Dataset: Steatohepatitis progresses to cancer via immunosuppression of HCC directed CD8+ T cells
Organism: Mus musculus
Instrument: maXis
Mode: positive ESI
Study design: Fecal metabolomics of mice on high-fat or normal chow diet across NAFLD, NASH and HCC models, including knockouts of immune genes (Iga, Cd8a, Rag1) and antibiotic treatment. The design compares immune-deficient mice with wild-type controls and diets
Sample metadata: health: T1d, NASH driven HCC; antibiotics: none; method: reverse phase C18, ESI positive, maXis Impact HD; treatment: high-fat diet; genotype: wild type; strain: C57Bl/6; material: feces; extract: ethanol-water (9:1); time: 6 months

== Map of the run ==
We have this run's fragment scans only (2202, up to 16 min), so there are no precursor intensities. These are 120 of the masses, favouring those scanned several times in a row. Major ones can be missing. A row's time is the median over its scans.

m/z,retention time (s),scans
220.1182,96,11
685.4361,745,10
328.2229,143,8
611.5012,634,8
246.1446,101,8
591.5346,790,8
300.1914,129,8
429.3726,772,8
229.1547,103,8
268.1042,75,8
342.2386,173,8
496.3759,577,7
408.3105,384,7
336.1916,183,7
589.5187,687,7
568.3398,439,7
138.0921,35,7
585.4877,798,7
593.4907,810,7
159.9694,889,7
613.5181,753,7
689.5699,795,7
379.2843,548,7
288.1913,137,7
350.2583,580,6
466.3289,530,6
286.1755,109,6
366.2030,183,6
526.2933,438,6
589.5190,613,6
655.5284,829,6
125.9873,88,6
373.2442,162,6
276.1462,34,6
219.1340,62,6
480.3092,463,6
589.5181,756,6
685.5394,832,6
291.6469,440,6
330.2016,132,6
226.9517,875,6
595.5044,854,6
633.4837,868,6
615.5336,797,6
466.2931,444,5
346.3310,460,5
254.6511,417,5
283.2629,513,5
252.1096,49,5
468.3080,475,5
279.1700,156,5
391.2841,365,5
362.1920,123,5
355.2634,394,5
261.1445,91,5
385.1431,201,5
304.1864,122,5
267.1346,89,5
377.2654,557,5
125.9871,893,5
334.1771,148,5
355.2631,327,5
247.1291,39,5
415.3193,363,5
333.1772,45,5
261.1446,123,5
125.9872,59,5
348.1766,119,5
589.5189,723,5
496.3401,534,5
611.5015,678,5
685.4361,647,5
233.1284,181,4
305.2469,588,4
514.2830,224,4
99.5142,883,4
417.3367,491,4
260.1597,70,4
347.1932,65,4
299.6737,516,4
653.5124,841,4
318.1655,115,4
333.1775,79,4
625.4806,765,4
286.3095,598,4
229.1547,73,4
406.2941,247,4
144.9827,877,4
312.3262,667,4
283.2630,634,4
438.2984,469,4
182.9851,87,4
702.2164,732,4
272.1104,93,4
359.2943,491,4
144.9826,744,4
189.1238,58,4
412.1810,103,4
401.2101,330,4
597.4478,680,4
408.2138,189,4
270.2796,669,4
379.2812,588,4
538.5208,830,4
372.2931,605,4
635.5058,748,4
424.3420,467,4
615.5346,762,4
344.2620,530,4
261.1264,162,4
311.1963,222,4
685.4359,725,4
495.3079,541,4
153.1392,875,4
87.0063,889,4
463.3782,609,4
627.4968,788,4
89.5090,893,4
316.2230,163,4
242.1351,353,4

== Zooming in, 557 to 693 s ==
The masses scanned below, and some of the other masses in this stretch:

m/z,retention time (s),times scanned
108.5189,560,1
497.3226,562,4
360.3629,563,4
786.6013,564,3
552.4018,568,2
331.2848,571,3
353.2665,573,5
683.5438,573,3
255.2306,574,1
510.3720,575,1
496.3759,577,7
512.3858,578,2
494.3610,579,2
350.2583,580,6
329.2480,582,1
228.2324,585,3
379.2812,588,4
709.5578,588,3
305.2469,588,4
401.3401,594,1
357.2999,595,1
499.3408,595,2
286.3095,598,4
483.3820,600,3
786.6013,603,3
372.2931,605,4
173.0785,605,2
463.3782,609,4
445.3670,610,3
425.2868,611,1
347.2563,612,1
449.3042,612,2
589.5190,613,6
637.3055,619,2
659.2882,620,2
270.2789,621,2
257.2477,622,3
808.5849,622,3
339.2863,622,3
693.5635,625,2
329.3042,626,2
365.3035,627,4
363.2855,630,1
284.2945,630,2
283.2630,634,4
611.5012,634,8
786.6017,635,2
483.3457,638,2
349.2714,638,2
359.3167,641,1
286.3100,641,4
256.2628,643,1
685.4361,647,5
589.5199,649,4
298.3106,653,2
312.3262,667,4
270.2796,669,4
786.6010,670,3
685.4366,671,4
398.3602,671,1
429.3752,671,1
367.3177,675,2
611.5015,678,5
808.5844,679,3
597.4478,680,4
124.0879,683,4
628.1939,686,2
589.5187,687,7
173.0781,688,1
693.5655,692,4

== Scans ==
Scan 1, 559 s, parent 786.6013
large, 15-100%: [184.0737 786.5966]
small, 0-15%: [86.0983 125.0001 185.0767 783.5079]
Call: Composition C44H85NO8P+; not identified further. This scan alone may not settle the call. Confidence 0.98.
Annotated peaks: m/z 786.5966 C44H85NO8P+ (precursor) | m/z 184.0737 C5H15NO4P+

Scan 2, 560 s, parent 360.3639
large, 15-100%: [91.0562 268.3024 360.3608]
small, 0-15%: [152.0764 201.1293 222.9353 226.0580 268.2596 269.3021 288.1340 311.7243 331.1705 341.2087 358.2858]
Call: Mass differences fit C3H9NO2 to 269.3021.

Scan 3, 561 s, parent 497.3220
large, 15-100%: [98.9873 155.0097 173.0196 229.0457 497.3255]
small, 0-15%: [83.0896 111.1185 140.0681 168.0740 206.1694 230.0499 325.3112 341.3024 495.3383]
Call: Ion formula probably C24H50O8P+. This scan alone may not settle the call.

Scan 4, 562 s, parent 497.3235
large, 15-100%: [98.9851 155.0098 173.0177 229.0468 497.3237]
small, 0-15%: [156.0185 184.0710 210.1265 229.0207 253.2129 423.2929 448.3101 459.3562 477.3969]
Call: Ion formula probably C24H50O8P+. This scan alone may not settle the call.

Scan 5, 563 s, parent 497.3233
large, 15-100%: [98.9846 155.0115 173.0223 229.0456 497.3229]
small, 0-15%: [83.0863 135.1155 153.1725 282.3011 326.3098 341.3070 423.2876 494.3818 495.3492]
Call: Tentatively the lipid LPG O-18:1 (C24H49O8P, [M+H]+). Confidence 0.58.
Annotated peaks: m/z 497.3229 C24H50O8P+ (precursor) | m/z 423.2876 C21H44O6P+ (C3H6O2 lost) | m/z 341.3070 C21H41O3+ | m/z 173.0223 C3H10O6P+ | m/z 155.0115 C3H8O5P+ | m/z 98.9846 H4O4P+ | m/z 83.0863 C6H11+

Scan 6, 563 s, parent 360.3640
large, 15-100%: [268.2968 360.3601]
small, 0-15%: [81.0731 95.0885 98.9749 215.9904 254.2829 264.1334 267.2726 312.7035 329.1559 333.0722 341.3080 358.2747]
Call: No annotation.

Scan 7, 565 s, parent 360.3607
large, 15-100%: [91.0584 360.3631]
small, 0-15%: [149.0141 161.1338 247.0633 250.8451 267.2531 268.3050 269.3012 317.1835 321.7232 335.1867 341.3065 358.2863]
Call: Ion formula probably C25H46N+. This scan alone may not settle the call. Some main peaks are unassigned, so the spectrum may be mixed.

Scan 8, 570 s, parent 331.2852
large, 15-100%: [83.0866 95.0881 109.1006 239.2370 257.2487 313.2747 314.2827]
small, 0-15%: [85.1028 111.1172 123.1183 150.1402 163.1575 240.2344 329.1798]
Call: Ion C19H39O4+, likely [M+H]+ of C19H38O4; structure open. Confidence 0.80.
Annotated peaks: m/z 313.2747 C19H37O3+ (H2O lost) | m/z 257.2487 C16H33O2+ (C3H6O2 lost) | m/z 239.2370 C16H31O+ (C3H8O3 lost) | m/z 111.1172 C8H15+ | m/z 109.1006 C8H13+ | m/z 83.0866 C6H11+

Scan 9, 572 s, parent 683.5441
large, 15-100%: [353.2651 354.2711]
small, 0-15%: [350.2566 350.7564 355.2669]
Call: Comes out with scan 8, and the two masses fit one molecule, C19H38O4, as [M+H]+ there and [2M+Na]+ here. So this ion is probably C38H76NaO8+.

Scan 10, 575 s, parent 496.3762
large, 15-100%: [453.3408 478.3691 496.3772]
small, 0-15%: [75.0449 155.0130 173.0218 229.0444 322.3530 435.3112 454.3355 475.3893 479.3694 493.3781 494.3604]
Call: Ion formula probably C25H55NO6P+. This scan alone may not settle the call.

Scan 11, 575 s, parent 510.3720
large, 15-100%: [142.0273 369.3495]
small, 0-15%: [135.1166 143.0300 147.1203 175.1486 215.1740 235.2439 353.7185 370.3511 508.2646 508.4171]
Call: Ion formula probably C29H53NO4P+. This scan alone may not settle the call. Confidence 0.71.
Annotated peaks: m/z 175.1486 C13H19+ | m/z 142.0273 C2H9NO4P+

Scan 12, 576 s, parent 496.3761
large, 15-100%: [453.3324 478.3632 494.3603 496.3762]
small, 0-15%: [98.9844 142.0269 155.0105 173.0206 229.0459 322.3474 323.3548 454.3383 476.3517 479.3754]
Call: Composition C25H55NO6P+; not identified further.

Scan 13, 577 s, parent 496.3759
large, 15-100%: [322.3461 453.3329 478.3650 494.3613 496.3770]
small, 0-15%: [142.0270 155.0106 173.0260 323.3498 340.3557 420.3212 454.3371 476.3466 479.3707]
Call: Ion formula probably C25H55NO6P+. This scan alone may not settle the call.

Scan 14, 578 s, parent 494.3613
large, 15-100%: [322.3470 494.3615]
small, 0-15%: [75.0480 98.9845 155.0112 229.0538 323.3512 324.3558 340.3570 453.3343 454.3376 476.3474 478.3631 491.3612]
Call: Composition C25H53NO6P+; not identified further. This scan alone may not settle the call. Confidence 0.93.
Annotated peaks: m/z 494.3615 C25H53NO6P+ (precursor) | m/z 453.3343 C23H50O6P+ (C2H3N lost) | m/z 340.3570 C22H46NO+ | m/z 322.3470 C22H44N+ | m/z 155.0112 C3H8O5P+ | m/z 98.9845 H4O4P+

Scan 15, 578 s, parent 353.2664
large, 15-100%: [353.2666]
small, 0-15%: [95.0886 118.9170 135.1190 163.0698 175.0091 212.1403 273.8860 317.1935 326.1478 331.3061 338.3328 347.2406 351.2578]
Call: Appears at about the same time as scan 8, and the two masses fit one molecule, C19H38O4, as [M+H]+ there and [M+Na]+ here. So this ion is probably C19H38NaO4+.

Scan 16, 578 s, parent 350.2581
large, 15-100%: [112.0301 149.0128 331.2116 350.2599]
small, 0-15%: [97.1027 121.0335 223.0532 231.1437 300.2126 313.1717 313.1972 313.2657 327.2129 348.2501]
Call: No confident match or formula.

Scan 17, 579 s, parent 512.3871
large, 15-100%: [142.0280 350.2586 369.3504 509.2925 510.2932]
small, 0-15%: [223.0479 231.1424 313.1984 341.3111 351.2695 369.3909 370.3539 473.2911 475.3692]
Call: Ion formula probably C29H55NO4P+. This scan alone may not settle the call.

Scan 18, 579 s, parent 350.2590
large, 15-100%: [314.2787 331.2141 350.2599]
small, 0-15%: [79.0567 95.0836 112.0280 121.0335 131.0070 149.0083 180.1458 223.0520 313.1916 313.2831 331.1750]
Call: Not annotated.

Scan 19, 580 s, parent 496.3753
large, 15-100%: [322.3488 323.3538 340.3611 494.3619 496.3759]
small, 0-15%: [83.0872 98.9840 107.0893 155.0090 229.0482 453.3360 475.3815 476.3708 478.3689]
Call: Ion formula probably C25H55NO6P+. This scan alone may not settle the call.

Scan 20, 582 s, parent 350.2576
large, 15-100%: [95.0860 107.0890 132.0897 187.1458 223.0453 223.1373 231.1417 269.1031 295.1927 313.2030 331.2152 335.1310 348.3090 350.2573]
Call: Small ions: 95.0860 C7H11+.

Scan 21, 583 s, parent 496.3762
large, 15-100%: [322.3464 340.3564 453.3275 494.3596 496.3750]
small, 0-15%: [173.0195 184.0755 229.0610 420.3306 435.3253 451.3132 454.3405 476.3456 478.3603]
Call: Ion formula probably C25H55NO6P+. This scan alone may not settle the call.

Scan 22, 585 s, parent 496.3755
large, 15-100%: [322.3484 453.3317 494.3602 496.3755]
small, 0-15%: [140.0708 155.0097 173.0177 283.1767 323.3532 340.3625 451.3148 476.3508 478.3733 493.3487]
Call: Ion formula probably C25H55NO6P+.

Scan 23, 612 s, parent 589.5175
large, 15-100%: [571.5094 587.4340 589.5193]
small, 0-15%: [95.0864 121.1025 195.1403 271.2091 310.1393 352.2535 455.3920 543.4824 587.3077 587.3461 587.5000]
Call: Mass differences fit H2O to 571.5094. Small ions: 95.0864 C7H11+.

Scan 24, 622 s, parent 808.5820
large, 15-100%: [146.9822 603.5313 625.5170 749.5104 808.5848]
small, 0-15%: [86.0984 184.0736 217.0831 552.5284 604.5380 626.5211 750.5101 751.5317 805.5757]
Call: Composition C44H84NNaO8P+; not identified further. Confidence 0.95.
Annotated peaks: m/z 808.5848 C44H84NNaO8P+ (precursor) | m/z 750.5101 C40H74NNaO8P+ (C4H10 lost) | m/z 749.5104 C41H75NaO8P+ (C3H9N lost) | m/z 603.5313 C37H72NaO4+ | m/z 146.9822 C2H5NaO4P+

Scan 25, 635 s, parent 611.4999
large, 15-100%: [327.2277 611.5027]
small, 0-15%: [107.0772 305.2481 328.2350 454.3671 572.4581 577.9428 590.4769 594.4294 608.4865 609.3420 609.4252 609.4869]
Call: Ion formula probably C38H68NaO4+. Another ion of the same compound would help confirm this.

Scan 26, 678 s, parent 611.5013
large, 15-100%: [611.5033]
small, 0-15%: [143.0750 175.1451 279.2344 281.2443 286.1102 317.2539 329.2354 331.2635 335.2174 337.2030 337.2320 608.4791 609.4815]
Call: Not annotated.

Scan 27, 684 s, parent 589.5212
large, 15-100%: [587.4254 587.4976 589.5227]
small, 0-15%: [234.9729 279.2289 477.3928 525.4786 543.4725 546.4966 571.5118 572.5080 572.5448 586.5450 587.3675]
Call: Ion formula probably C38H69O4+. This scan alone may not settle the call.

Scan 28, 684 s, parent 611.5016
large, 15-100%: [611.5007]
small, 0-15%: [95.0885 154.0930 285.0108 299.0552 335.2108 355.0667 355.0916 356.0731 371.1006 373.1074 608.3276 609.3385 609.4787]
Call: Ion formula probably C38H68NaO4+. Another ion of the same compound would help confirm this.

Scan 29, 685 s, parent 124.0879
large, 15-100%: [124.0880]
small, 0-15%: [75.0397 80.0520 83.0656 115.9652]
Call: Ion formula probably C4H15NOP+. Possibly formed in the source.

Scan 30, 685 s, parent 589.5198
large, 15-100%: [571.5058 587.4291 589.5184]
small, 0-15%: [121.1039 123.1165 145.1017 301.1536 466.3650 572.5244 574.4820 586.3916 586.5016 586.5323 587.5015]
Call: Ion formula probably C38H69O4+.

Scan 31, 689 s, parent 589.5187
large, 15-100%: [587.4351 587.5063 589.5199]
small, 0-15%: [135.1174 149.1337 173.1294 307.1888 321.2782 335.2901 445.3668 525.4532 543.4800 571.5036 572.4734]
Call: Ion formula probably C38H69O4+.

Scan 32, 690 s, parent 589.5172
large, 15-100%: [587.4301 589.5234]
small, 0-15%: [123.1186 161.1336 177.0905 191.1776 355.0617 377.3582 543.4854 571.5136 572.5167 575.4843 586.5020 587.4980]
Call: Ion formula probably C38H69O4+. This scan alone may not settle the call.

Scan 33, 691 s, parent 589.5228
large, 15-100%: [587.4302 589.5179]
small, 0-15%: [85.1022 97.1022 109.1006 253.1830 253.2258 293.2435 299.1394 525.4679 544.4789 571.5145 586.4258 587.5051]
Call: Mass differences fit H2O to 571.5145. Small ions: 97.1022 C7H13+, 85.1022 C6H13+.

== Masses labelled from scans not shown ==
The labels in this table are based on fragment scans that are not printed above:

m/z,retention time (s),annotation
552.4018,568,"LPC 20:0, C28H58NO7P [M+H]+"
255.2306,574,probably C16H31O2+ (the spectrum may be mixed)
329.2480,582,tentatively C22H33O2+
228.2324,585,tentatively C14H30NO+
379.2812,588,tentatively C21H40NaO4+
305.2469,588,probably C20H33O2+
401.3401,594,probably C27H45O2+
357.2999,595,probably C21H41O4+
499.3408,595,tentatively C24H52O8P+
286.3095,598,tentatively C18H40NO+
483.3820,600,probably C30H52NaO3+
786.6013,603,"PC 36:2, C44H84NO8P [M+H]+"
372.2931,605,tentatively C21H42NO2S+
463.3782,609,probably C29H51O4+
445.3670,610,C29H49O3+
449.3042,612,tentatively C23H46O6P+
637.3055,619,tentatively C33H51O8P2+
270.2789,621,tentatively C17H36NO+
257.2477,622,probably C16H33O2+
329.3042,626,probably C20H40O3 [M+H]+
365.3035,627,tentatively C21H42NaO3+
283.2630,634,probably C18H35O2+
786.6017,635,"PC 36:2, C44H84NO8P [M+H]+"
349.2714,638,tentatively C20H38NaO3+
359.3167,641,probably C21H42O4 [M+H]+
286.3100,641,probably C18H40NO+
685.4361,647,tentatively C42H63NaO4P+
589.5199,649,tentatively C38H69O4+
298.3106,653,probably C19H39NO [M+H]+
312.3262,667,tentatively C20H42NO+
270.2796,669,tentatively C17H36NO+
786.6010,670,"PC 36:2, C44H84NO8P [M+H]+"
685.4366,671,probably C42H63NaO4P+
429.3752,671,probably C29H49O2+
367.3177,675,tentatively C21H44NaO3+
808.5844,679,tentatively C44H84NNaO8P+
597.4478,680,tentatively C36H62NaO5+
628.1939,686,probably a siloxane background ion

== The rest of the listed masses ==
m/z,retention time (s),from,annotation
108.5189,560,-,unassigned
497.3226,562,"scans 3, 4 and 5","tentatively LPG O-18:1, C24H49O8P [M+H]+"
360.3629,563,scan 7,tentatively C25H46N+ (the spectrum may be mixed)
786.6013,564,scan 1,probably C44H85NO8P+
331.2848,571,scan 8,probably C19H38O4 [M+H]+
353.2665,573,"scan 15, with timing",probably [M+Na]+ of the molecule that gives 331.2848 (C19H38O4)
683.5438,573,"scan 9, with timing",probably [2M+Na]+ of the molecule that gives 331.2848 (C19H38O4)
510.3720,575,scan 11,tentatively C29H53NO4P+
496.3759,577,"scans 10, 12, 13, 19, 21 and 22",tentatively C25H55NO6P+
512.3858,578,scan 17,tentatively C29H55NO4P+
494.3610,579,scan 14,probably C25H53NO6P+
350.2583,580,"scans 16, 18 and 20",unassigned
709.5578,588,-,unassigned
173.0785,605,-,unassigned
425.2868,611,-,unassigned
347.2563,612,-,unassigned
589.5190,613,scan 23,unassigned
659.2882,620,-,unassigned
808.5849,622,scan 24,C44H84NNaO8P+
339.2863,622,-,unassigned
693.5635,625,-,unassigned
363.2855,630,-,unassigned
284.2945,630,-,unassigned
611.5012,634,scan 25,tentatively C38H68NaO4+
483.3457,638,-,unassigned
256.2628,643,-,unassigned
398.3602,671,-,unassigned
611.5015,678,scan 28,tentatively C38H68NaO4+
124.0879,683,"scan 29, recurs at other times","tentatively C4H15NOP+ (perhaps background, or a peak's tail)"
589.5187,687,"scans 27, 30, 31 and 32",tentatively C38H69O4+
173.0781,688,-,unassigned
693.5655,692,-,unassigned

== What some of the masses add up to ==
- At 571 s, 3 masses probably come from one molecule, C19H38O4: 331.2848 [M+H]+, 353.2665 [M+Na]+ and 683.5438 [2M+Na]+.